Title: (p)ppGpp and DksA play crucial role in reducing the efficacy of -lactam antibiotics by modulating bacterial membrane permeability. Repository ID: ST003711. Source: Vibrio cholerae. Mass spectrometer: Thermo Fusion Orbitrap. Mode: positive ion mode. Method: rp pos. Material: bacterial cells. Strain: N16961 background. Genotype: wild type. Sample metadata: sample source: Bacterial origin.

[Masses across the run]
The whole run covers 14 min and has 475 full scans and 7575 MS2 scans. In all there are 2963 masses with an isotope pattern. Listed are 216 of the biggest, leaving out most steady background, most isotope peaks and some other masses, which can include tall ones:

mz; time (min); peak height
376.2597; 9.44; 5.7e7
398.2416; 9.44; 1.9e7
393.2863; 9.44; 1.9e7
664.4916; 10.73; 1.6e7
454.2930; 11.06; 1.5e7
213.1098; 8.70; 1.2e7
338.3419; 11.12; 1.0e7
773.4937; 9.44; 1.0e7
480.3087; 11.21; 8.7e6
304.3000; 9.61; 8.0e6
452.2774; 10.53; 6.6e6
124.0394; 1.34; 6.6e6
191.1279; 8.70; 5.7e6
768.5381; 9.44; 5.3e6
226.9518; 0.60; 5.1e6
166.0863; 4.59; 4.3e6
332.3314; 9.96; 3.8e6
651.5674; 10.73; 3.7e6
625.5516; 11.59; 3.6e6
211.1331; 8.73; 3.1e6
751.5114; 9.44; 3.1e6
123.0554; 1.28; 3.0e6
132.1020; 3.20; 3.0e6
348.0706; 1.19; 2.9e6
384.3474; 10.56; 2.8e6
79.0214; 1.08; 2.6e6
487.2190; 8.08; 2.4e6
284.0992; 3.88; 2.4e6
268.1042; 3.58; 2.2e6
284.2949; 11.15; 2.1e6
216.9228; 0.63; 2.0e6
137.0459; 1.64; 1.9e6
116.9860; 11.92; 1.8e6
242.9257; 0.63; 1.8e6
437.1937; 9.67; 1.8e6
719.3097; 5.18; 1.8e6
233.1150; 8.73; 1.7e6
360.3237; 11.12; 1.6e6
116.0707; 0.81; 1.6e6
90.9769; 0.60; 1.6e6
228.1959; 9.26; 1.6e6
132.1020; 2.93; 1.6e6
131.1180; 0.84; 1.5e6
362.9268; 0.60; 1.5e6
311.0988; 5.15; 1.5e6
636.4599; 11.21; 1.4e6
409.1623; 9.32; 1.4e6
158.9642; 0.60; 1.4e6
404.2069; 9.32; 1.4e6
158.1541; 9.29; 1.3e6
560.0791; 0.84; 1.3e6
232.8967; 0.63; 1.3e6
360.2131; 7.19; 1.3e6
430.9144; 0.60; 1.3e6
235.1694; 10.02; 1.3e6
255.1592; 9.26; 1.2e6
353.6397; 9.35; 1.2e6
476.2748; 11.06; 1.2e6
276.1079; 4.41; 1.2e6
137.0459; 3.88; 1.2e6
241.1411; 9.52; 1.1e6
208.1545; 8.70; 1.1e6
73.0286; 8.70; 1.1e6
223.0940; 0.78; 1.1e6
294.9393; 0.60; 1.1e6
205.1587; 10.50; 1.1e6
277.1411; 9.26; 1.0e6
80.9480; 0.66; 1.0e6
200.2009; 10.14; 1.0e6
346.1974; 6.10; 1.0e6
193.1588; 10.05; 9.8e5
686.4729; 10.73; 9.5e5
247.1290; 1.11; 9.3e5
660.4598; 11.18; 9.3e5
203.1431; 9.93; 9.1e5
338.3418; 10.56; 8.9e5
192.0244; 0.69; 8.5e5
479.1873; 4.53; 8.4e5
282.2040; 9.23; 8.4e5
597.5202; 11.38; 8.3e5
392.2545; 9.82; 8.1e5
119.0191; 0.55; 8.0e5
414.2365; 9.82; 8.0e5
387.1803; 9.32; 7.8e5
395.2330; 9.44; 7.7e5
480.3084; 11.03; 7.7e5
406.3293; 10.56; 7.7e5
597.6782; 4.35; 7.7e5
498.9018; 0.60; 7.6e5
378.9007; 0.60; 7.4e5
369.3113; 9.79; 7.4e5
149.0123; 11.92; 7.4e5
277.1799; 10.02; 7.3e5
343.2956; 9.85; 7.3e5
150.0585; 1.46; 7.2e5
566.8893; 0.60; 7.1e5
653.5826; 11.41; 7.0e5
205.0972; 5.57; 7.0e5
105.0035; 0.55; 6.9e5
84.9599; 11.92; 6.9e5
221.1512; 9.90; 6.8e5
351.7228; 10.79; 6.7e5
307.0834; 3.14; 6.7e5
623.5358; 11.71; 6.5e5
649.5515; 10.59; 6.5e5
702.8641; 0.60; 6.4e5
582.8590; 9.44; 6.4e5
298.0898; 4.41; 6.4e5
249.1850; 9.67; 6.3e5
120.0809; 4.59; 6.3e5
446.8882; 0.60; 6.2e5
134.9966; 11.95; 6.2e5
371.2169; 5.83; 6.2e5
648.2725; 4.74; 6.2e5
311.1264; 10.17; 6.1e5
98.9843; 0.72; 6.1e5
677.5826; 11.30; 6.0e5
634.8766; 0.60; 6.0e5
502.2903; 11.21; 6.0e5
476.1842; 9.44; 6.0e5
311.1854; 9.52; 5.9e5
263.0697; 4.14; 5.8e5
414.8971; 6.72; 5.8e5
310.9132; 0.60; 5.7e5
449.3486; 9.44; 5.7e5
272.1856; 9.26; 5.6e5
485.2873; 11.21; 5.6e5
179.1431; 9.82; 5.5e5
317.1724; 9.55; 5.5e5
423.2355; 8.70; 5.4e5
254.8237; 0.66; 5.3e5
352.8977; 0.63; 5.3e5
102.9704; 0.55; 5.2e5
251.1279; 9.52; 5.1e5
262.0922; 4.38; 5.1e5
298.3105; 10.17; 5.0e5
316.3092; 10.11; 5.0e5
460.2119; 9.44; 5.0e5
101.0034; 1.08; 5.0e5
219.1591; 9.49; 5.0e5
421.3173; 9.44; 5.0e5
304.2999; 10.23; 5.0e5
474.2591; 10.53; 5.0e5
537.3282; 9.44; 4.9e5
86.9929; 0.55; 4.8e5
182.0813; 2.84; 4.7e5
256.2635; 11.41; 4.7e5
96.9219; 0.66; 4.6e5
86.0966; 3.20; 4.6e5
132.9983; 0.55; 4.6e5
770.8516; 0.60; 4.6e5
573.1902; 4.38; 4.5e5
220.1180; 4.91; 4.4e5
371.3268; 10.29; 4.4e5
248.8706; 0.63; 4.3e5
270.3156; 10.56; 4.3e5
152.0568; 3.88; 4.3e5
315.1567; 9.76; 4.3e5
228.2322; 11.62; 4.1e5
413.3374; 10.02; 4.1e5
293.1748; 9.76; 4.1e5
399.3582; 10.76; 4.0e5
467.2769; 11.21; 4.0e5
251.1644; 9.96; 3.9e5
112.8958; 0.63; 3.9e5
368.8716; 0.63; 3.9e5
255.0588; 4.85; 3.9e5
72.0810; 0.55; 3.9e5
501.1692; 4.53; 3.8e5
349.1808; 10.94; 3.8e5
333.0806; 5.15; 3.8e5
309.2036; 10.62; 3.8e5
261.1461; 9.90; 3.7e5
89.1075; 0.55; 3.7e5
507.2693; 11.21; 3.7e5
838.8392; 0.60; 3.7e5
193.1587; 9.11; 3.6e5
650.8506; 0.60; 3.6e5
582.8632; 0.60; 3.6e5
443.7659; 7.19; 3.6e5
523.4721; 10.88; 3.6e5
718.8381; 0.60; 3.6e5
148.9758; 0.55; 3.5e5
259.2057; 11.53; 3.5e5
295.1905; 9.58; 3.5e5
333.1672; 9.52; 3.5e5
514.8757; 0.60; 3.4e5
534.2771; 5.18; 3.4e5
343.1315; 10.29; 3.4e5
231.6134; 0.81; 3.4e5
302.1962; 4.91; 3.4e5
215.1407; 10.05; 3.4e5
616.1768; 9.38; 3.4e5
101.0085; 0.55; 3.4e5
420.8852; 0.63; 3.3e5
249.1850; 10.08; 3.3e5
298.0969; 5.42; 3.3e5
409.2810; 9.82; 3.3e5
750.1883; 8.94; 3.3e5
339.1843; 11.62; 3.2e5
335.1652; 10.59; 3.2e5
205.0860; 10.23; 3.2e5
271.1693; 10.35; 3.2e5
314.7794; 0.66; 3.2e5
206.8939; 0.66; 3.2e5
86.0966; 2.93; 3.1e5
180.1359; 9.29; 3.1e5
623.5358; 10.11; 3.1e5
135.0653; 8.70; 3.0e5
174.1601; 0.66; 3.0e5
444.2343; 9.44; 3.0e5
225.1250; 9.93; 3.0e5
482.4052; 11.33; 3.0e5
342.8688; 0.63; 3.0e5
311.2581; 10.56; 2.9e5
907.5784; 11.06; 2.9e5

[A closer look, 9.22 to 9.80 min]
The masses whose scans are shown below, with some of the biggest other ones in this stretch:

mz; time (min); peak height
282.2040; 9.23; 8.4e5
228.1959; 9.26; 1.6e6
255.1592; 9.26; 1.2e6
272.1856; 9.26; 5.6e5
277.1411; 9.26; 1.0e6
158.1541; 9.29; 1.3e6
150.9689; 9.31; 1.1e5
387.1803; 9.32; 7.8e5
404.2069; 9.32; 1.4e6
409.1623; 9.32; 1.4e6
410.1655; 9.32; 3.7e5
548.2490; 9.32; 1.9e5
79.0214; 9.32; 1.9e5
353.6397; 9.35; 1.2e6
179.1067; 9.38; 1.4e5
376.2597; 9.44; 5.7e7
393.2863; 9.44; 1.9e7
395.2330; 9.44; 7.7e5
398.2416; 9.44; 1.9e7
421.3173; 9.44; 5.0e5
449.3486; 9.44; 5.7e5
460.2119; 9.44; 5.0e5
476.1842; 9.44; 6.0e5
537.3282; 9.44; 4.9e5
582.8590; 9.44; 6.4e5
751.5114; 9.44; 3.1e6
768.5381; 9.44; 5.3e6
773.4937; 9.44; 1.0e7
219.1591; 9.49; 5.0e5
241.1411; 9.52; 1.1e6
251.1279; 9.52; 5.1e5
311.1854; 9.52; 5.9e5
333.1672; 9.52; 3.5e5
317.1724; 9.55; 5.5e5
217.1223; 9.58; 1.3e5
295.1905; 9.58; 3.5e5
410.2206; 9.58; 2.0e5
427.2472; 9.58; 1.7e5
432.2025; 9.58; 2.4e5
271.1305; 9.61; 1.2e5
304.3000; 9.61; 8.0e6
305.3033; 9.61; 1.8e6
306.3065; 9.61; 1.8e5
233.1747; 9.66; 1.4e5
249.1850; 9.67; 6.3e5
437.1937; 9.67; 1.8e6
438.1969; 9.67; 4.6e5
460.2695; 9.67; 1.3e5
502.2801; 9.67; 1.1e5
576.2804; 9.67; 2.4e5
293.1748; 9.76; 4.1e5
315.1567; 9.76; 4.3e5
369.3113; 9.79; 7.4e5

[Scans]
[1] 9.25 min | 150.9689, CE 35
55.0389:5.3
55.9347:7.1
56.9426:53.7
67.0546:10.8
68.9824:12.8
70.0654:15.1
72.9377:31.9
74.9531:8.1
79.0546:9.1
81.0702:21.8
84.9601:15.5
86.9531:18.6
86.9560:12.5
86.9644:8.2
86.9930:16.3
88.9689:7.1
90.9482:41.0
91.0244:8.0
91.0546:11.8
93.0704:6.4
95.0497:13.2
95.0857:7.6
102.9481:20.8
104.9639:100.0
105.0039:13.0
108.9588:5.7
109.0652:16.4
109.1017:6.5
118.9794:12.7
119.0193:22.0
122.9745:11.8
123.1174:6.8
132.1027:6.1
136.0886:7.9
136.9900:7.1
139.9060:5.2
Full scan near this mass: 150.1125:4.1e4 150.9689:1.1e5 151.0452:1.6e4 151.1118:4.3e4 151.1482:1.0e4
Reads as inorganic or metal-containing ion.

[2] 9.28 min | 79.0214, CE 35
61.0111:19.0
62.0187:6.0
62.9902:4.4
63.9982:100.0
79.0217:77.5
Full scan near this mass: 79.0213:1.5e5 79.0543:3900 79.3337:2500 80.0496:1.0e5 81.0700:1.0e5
Precursor loses H2O to 61.0111. Assigned product ions: 62.9902 CH3OS+, 61.0111 C2H5S+. Dimethyl sulfoxide, C[S+](C)[O-]; C2H6OS, [M+H]+. No standard was run.
Chance of each structure for C2H6OS [M+H]+: 0.90 Dimethyl sulfoxide, C[S+](C)[O-]; 0.10 something else

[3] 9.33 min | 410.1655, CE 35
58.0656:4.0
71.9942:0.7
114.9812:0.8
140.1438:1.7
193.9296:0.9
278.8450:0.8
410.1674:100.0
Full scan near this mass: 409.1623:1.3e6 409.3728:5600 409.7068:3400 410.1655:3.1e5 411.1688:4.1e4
Fragments with one fitting formula: 140.1438 C9H18N+, 58.0656 C3H8N+.

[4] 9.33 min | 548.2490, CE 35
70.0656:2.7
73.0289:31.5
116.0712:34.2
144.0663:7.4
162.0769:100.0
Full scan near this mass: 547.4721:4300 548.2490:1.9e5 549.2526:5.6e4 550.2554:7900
Ranked ion formulas (unconfirmed): C28H38NO10+ 0.88. If C28H38NO10+: peaks explained: 162.0769 C6H12NO4+, 73.0289 C3H5O2+.

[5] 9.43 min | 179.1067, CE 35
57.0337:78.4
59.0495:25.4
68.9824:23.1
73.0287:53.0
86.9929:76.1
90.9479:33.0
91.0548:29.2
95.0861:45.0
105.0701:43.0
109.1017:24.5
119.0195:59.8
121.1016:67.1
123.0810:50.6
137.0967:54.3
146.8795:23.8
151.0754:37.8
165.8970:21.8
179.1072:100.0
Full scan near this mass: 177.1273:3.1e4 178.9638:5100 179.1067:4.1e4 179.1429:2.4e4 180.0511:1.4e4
The ion is C11H15O2+.
Chance of each structure for C11H14O2 [M+H]+: 0.06 Ethyl 3-phenylpropionate, CCOC(=O)CCc1ccccc1; 0.04 1-phenylethyl propionate, CCC(=O)OC(C)c1ccccc1; 0.90 something else

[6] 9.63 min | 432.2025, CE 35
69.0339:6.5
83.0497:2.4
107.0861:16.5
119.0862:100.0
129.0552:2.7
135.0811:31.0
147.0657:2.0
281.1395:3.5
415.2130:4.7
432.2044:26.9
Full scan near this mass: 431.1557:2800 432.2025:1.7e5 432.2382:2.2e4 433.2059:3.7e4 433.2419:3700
Tentative composition C23H30NO7+. The call may need more than this one scan.
Chance of each structure for C23H26O7 [M+NH4]+: 0.34 CC(C)=CC(=O)OC1C(OC(=O)C(C)C)c2c(ccc3ccc(=O)oc23)OC1(C)C; 0.66 something else

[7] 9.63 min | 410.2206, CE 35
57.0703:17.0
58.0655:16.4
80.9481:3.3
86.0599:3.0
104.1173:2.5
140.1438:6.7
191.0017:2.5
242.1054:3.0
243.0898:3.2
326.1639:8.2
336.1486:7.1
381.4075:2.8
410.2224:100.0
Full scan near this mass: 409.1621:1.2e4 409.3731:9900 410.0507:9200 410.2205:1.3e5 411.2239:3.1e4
Fragments with one fitting formula: 140.1438 C9H18N+, 86.0599 C4H8NO+, 58.0655 C3H8N+, 57.0703 C4H9+. Ranked ion formulas (unconfirmed): C20H33N3O4P+ 0.76. The first would be C20H32N3O4P as [M+H]+.

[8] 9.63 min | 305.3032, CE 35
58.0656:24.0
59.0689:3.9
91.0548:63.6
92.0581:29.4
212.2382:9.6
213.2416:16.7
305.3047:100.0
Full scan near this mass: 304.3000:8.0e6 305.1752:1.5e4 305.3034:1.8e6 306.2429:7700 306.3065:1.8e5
The ion is C21H38N+. The selected precursor is its M+1 isotope peak.

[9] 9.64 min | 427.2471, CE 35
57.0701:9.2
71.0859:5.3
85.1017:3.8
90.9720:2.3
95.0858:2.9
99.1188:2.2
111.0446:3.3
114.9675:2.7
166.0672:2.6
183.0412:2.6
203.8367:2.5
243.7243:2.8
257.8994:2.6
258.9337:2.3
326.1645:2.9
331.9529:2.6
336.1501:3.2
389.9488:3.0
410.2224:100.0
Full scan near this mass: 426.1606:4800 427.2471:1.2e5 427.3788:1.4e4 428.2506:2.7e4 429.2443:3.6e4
Precursor loses NH3 to 410.2224. Fragments with one fitting formula: 71.0859 C5H11+, 57.0701 C4H9+. Ranked ion formulas (unconfirmed): C20H36N4O4P+ 0.69; C21H36ClN4O3+ 0.13; C18H39N2O7S+ 0.09.

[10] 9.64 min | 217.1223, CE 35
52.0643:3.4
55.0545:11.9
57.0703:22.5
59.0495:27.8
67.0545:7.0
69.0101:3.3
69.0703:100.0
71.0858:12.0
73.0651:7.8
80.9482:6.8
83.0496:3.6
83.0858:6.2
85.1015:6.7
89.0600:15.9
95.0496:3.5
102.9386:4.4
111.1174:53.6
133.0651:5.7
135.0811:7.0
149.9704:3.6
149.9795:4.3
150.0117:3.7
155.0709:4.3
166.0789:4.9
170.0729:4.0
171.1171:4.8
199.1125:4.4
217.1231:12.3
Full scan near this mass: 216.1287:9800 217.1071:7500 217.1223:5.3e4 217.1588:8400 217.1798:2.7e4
The ion is C14H17O2+.

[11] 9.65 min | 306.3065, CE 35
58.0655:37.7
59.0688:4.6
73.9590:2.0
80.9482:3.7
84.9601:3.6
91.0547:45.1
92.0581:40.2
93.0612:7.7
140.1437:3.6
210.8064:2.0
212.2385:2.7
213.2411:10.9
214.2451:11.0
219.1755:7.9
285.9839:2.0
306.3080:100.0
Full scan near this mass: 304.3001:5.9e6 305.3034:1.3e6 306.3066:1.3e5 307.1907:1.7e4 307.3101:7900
Fragments with one fitting formula: 91.0547 C7H7+, 58.0655 C3H8N+. Commonly read as 91.0547 (benzyl or tropylium), though other structures fit.

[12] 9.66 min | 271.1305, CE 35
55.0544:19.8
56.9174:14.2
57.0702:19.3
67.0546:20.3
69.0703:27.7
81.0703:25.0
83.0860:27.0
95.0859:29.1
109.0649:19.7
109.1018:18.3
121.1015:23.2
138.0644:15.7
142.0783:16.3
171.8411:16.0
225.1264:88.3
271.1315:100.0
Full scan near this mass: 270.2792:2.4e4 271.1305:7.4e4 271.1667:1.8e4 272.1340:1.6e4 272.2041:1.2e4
Precursor loses CH2O2 to 225.1264. Tentative composition C15H20NaO3+. This scan alone may not settle the call.

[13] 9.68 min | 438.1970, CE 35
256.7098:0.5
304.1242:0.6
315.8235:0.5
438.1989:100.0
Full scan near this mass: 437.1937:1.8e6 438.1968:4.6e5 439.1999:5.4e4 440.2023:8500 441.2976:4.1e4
Tentative composition C24H30NaO6+. The selected precursor is its M+1 isotope peak.

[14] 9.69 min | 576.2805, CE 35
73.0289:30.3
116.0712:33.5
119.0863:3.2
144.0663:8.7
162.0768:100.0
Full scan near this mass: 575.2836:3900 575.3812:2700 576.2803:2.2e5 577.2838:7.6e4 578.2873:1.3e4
Formula only (level 4): ion C30H42NO10+; adduct uncertain.

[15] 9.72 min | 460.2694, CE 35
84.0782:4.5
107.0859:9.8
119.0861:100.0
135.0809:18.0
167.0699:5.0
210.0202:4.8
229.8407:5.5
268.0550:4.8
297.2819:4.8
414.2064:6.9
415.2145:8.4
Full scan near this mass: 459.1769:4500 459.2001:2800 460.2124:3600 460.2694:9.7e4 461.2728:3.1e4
Ranked ion formulas (unconfirmed): C26H38NO6+ 0.86. If C26H38NO6+: assigned ions: 415.2145 C24H31O6+, 135.0809 C9H11O+, 119.0861 C9H11+, 107.0859 C8H11+.

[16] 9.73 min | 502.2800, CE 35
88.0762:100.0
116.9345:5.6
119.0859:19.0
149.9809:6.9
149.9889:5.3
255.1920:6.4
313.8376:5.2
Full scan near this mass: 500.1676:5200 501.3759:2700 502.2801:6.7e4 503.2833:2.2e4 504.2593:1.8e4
Fragments with one fitting formula: 119.0859 C9H11+, 88.0762 C4H10NO+.

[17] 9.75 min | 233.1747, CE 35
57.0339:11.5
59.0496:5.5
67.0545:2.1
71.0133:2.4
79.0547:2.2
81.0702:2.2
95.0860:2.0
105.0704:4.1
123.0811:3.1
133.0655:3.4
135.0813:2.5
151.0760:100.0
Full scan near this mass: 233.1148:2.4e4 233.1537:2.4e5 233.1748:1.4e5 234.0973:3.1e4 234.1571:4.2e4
Tentative composition C12H25O4+. Some main peaks are unassigned, so the spectrum may be mixed. The spectrum may be mixed.

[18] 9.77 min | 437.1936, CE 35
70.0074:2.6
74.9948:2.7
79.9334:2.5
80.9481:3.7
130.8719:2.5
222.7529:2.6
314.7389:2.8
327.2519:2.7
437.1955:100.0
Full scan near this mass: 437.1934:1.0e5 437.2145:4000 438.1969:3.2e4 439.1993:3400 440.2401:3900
Tentative composition C24H30NaO6+. This ion alone may not settle the call.

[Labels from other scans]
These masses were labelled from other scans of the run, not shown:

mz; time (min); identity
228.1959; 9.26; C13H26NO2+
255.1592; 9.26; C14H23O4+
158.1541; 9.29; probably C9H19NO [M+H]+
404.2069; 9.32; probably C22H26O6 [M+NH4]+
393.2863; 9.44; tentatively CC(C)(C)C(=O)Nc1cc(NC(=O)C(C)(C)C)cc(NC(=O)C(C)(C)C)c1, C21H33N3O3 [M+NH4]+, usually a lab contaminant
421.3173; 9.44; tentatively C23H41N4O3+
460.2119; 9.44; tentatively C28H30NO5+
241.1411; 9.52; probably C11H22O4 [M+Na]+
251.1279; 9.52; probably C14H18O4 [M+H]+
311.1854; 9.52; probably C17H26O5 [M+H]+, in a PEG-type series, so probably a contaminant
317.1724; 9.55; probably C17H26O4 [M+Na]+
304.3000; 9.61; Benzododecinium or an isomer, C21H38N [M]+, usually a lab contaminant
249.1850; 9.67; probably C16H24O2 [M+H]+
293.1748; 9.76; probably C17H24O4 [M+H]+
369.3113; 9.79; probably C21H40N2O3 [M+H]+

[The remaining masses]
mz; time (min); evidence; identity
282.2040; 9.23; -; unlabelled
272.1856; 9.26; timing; probably [M+NH4]+ of the molecule that gives 255.1592 (C14H22O4)
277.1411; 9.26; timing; probably [M+Na]+ of the molecule that gives 255.1592 (C14H22O4)
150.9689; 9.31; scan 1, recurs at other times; probably an inorganic or metal-containing ion (perhaps background, or a peak's tail)
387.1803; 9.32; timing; probably [M+H]+ of the molecule that gives 404.2069 (C22H26O6)
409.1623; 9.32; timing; probably [M+Na]+ of the molecule that gives 404.2069 (C22H26O6)
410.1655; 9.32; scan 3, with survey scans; probably an isotope peak of 409.1623
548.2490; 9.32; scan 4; unlabelled
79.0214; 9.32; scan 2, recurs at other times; Dimethyl sulfoxide, C2H6OS [M+H]+, usually a lab contaminant (perhaps background, or a peak's tail)
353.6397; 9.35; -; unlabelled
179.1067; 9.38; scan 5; C11H15O2+, in a PEG-type series, so probably a contaminant
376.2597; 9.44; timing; probably [M+H]+ of the molecule that gives 393.2863 (C21H33N3O3), usually a lab contaminant
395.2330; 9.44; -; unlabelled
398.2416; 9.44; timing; probably [M+Na]+ of the molecule that gives 393.2863 (C21H33N3O3), usually a lab contaminant
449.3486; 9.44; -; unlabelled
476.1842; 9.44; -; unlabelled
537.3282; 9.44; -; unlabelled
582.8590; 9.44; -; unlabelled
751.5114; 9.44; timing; probably [2M+H]+ of the molecule that gives 393.2863 (C21H33N3O3), usually a lab contaminant
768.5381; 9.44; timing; probably [2M+NH4]+ of the molecule that gives 393.2863 (C21H33N3O3), usually a lab contaminant
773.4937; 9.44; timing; probably [2M+Na]+ of the molecule that gives 393.2863 (C21H33N3O3), usually a lab contaminant
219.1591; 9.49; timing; probably [M+H]+ of the molecule that gives 241.1411 (C11H22O4)
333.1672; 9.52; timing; probably [M+Na]+ of the molecule that gives 311.1854 (C17H26O5), in a PEG-type series, so probably a contaminant
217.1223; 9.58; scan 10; C14H17O2+
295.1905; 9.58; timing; probably [M+H]+ of the molecule that gives 317.1724 (C17H26O4)
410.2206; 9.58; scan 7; unlabelled
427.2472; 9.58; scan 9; unlabelled
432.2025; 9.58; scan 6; tentatively C23H30NO7+
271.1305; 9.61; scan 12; tentatively C15H20NaO3+
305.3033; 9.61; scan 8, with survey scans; probably an isotope peak of 304.3000
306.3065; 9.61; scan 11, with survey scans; probably an isotope peak of 304.3000
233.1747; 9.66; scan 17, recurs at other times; tentatively C12H25O4+ (the spectrum may be mixed) (perhaps background, or a peak's tail)
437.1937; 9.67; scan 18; tentatively C24H30NaO6+
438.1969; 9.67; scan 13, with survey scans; probably an isotope peak of 437.1937
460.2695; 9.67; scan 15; unlabelled
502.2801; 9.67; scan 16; unlabelled
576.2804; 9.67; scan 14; C30H42NO10+
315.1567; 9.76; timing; probably [M+Na]+ of the molecule that gives 293.1748 (C17H24O4)

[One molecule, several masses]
- At 9.26 min, 3 masses probably come from one molecule, C14H22O4: 255.1592 [M+H]+, 277.1411 [M+Na]+ and 272.1856 [M+NH4]+.
- At 9.32 min, 3 masses probably come from one molecule, C22H26O6: 404.2069 [M+NH4]+, 387.1803 [M+H]+ and 409.1623 [M+Na]+.
- At 9.44 min, 6 masses probably come from one molecule, tentatively CC(C)(C)C(=O)Nc1cc(NC(=O)C(C)(C)C)cc(NC(=O)C(C)(C)C)c1 (C21H33N3O3), usually a lab contaminant: 393.2863 [M+NH4]+, 376.2597 [M+H]+, 398.2416 [M+Na]+, 751.5114 [2M+H]+, 773.4937 [2M+Na]+ and 768.5381 [2M+NH4]+.
- At 9.52 min, 2 masses probably come from one molecule, C11H22O4: 241.1411 [M+Na]+ and 219.1591 [M+H]+.
- At 9.52 min, 2 masses probably come from one molecule, C17H26O5, in a PEG-type series, so probably a contaminant: 311.1854 [M+H]+ and 333.1672 [M+Na]+.
- At 9.55 min, 2 masses probably come from one molecule, C17H26O4: 317.1724 [M+Na]+ and 295.1905 [M+H]+.
- At 9.76 min, 2 masses probably come from one molecule, C17H24O4: 293.1748 [M+H]+ and 315.1567 [M+Na]+.